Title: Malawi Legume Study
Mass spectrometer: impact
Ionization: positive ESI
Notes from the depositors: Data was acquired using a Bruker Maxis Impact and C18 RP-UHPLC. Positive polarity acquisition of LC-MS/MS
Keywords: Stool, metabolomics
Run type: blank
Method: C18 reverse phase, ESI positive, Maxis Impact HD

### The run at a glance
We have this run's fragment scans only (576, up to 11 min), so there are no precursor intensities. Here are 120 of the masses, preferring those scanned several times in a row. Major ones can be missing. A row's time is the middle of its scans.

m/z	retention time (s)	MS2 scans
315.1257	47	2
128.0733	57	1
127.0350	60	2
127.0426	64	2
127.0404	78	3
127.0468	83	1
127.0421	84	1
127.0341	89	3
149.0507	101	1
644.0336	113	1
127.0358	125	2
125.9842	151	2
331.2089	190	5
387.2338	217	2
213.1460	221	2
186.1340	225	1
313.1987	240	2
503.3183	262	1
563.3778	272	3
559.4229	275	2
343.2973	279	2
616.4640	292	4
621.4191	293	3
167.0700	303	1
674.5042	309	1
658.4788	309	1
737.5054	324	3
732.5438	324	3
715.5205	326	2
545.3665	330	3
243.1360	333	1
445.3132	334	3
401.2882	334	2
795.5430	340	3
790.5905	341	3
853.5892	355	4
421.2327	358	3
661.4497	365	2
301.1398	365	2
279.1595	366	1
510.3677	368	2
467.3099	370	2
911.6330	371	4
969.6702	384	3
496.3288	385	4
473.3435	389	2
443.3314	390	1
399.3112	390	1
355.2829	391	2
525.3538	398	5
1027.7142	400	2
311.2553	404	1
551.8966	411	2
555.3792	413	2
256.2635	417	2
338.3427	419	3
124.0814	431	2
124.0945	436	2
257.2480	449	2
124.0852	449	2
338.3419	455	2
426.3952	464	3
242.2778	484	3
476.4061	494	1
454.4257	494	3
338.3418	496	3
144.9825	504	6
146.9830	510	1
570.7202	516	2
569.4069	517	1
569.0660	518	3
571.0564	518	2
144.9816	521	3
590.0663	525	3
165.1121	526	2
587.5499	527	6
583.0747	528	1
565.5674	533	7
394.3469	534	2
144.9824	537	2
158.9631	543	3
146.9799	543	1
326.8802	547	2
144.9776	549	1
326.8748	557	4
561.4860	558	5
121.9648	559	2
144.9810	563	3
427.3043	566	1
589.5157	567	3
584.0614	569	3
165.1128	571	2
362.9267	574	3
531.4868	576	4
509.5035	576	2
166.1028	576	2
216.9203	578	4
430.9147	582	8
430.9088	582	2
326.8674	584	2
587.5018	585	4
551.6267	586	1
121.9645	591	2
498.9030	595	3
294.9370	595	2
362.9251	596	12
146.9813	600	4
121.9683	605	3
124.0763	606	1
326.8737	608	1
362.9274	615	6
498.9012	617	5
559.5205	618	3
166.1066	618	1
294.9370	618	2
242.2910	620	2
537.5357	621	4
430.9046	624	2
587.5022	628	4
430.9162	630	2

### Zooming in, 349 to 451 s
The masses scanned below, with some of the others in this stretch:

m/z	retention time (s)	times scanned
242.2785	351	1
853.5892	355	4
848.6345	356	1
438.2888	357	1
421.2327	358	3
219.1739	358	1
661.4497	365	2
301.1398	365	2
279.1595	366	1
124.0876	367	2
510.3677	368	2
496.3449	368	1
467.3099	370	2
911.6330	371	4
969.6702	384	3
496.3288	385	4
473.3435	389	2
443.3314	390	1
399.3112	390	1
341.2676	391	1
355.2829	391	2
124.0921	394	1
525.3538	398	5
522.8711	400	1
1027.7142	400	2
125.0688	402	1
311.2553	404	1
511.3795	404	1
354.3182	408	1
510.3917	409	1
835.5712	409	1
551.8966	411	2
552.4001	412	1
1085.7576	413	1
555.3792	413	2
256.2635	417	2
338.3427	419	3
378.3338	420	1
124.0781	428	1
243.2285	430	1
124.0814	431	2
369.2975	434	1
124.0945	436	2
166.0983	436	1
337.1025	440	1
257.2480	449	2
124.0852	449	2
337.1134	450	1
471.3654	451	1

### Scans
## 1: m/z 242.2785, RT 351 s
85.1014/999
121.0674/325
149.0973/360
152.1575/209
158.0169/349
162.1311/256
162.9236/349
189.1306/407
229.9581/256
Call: No confident formula. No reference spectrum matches.

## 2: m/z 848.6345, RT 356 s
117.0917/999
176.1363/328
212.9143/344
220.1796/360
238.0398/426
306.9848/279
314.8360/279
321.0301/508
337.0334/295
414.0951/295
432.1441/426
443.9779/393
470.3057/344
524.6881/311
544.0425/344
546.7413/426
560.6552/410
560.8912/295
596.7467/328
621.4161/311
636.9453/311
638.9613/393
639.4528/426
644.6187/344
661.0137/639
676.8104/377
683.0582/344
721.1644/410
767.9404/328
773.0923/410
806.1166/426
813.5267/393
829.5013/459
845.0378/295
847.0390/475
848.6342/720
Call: Tentative composition C42H90NO15+. This ion alone may not settle the call. Some main peaks are unassigned, so the spectrum may be mixed.

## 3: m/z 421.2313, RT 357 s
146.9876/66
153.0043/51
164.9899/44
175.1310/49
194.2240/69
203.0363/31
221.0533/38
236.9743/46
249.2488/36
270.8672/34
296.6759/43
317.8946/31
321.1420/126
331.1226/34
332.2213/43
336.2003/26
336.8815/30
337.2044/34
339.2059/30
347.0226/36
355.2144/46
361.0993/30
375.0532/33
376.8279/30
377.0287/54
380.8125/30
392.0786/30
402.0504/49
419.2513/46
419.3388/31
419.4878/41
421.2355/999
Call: Tentatively Tri(butoxyethyl)phosphate, CCCCOCCOP(=O)(OCCOCCCC)OCCOCCCC (C18H39O7P, [M+Na]+).

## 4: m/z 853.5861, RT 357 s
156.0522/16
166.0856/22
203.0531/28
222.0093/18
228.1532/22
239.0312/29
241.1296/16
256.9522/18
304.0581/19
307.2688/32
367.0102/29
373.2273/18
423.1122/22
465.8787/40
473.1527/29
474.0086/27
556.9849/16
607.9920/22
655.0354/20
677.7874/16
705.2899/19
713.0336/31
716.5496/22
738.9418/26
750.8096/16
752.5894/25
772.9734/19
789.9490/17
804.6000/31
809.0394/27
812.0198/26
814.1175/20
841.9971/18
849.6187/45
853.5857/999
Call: Composition C42H86NaO15+; not identified further. This ion alone may not settle the call.

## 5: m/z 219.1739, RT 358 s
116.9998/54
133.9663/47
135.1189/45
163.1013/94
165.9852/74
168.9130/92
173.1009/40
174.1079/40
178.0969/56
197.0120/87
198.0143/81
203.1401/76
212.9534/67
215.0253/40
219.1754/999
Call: Tentative composition C15H23O+. This scan alone may not settle the call.

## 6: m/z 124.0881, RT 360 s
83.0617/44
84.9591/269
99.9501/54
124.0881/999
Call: Tentative composition C6H10N3+. This scan alone may not settle the call.

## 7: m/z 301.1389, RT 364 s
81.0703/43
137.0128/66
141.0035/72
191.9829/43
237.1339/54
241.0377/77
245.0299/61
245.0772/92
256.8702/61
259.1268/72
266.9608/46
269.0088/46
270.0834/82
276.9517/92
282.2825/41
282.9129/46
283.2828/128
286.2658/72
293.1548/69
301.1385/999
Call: Tentative composition C16H22NaO4+. This scan alone may not settle the call.

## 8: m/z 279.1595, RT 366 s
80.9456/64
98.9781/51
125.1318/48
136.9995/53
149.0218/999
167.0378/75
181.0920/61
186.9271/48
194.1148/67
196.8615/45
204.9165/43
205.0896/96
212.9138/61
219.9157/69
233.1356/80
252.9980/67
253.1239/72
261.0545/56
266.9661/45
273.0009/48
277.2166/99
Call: Ion C16H23O4+, likely [M+H]+ of C16H22O4; structure open. Some main peaks are unassigned, so the spectrum may be mixed.

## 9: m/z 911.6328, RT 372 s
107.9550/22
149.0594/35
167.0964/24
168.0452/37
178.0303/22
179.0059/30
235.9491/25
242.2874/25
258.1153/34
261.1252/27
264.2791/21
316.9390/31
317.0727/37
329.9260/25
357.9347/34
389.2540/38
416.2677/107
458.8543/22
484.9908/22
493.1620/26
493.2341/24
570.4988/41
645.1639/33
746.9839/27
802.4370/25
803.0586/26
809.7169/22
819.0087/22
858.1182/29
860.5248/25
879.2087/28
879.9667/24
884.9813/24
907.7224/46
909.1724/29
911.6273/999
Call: Composition C45H92NaO16+; not identified further. This ion alone may not settle the call.

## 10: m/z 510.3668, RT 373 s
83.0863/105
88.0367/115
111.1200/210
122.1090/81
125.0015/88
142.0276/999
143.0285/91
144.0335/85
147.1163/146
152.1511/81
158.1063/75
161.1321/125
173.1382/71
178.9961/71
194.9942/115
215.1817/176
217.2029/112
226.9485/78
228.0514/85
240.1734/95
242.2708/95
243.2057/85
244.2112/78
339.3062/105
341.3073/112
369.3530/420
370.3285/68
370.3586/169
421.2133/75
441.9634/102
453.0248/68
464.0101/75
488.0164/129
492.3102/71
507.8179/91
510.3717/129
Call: [M+H]+ of C29H52NO4P; a weak lead is CC(C)CCCC(C)C1CCC2C3CC=C4CC(OP(=O)(O)OCCN)CCC4(C)C3CCC12C or something close to it. This scan alone may not settle the call.
Annotated peaks:
  83.0863 = C6H11+
  147.1163 = C11H15+
  161.1321 = C12H17+
  339.3062 = C25H39+
  369.3530 = C27H45+
  510.3717 = C29H53NO4P+ precursor
Structure candidates for C29H52NO4P [M+H]+, most likely first:
  CC(C)CCCC(C)C1CCC2C3CC=C4CC(OP(=O)(O)OCCN)CCC4(C)C3CCC12C, p=23%
  none of these, p=77%

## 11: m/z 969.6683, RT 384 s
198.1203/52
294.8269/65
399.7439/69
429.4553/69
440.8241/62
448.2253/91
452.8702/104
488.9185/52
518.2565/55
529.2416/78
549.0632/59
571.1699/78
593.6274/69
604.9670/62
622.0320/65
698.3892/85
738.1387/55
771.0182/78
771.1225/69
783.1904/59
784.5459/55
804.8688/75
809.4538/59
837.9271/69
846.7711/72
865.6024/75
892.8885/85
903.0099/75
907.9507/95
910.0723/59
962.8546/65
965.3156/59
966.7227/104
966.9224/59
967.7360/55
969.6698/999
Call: Composition C48H98NaO17+; not identified further. This ion alone may not settle the call.

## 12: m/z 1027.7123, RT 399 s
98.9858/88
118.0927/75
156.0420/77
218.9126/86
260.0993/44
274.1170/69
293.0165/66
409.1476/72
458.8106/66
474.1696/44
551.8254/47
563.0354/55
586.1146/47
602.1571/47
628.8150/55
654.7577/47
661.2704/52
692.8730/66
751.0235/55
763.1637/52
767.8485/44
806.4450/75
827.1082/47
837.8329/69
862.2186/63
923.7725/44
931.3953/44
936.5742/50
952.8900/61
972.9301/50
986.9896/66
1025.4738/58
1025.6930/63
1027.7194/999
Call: Tentative composition C51H104NaO18+. This ion alone may not settle the call.

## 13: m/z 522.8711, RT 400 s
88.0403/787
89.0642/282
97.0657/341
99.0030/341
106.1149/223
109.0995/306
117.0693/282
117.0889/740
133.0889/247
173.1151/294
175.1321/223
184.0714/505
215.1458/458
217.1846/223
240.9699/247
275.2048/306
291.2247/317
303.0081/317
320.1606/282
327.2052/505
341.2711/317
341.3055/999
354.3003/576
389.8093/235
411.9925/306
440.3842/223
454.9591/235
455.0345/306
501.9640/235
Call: By mass alone: 97.0657 C6H9O+, 88.0403 C3H6NO2+. No confident formula. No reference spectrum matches.

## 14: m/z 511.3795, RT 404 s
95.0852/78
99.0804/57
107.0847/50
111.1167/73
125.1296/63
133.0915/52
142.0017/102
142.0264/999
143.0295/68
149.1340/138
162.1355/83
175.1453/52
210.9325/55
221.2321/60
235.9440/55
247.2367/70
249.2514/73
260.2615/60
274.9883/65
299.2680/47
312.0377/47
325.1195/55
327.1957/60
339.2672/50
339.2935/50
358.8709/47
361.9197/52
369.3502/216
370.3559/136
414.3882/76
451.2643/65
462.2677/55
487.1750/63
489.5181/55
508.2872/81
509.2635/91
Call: Tentative composition C30H55O4S+. This scan alone may not settle the call.
Annotated peaks:
  95.0852 = C7H11+
  99.0804 = C6H11O+
  107.0847 = C8H11+
  111.1167 = C8H15+
  369.3502 = C27H45+

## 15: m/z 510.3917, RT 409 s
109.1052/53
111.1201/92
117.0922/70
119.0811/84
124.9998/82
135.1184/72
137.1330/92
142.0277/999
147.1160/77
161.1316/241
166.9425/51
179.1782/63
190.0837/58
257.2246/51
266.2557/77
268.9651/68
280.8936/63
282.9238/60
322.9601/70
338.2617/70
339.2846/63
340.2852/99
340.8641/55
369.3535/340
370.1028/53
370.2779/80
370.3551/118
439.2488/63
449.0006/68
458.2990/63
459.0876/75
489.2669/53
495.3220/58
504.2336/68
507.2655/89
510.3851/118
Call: Tentative composition C26H57NO6P+.

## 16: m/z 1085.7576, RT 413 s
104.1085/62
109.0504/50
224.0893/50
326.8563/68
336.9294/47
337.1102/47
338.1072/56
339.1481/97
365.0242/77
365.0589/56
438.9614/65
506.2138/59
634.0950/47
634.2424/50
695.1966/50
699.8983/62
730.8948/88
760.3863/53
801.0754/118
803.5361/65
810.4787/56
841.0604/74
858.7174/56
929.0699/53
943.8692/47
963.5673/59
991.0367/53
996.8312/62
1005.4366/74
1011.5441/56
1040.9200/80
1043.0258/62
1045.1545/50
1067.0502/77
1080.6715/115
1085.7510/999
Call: Composition C54H110NaO19+; not identified further. This ion alone may not settle the call.

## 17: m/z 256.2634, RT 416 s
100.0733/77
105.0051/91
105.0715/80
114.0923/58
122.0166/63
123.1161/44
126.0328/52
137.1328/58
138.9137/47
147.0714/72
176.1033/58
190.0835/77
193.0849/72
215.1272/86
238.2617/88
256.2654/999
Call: Tentative composition C16H34NO+. This scan alone may not settle the call.

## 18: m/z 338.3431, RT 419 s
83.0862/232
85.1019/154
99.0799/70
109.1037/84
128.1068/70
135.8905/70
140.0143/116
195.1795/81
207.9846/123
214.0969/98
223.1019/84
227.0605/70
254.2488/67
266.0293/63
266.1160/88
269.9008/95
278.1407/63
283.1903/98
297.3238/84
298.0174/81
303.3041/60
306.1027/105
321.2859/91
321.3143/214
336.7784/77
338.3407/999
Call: Tentative composition C22H44NO+.

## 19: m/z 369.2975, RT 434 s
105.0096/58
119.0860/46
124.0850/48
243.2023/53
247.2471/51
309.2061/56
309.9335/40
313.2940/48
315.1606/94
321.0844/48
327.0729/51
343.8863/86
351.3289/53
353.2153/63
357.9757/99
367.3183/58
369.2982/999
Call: Tentative composition C22H41O4+. This scan alone may not settle the call.

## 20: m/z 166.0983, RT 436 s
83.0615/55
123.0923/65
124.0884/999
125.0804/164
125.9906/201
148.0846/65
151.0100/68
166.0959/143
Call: Ion C8H12N3O+, likely [M+H]+ of C8H11N3O; structure open.

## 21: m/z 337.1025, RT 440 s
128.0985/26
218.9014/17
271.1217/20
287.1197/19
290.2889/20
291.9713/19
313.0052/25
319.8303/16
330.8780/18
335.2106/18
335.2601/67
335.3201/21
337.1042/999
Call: Tentative composition C18H18NaO5+. This ion alone may not settle the call.

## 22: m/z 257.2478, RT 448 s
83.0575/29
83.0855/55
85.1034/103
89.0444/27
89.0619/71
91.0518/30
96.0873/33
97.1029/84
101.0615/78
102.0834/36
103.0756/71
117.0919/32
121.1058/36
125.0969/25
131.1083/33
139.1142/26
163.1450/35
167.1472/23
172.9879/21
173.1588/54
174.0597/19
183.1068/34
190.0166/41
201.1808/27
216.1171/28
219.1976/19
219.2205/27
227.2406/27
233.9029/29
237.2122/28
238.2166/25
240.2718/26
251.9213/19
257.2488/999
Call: Composition C16H33O2+; not identified further.

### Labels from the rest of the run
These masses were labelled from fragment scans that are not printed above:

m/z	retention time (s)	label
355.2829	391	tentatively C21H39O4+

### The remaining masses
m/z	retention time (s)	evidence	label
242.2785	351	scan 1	not assigned
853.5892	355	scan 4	probably C42H86NaO15+
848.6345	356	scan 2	tentatively C42H90NO15+ (the spectrum may be mixed)
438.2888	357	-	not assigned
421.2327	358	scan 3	tentatively Tri(butoxyethyl)phosphate, C18H39O7P [M+Na]+, usually a lab contaminant
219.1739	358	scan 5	tentatively C15H23O+
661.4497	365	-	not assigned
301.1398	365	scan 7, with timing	probably [M+Na]+ of the molecule that gives 279.1595 (C16H22O4)
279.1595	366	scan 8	probably C16H22O4 [M+H]+ (the spectrum may be mixed)
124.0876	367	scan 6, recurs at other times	tentatively C6H10N3+ (perhaps background, or a peak's tail)
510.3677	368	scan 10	tentatively CC(C)CCCC(C)C1CCC2C3CC=C4CC(OP(=O)(O)OCCN)CCC4(C)C3CCC12C or an isomer, C29H52NO4P [M+H]+
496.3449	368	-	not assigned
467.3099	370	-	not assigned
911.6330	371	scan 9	probably C45H92NaO16+
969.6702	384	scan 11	probably C48H98NaO17+
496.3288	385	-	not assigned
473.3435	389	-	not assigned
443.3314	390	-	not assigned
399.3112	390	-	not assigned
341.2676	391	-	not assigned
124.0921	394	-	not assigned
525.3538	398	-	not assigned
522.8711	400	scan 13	not assigned
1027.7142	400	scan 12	tentatively C51H104NaO18+
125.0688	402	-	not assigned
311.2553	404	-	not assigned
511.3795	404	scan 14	tentatively C30H55O4S+
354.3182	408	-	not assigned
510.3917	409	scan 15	tentatively C26H57NO6P+
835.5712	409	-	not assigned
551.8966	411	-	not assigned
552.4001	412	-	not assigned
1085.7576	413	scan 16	probably C54H110NaO19+
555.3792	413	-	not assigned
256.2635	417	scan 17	tentatively C16H34NO+
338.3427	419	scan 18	tentatively C22H44NO+
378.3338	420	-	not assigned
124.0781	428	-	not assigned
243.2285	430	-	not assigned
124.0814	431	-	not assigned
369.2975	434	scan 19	tentatively C22H41O4+
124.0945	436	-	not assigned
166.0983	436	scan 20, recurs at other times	probably C8H11N3O [M+H]+ (perhaps background, or a peak's tail)
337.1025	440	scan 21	tentatively C18H18NaO5+
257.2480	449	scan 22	probably C16H33O2+
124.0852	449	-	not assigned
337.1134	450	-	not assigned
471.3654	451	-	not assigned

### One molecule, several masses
- At 366 s, 2 masses probably come from one molecule, C16H22O4: 279.1595 [M+H]+ and 301.1398 [M+Na]+.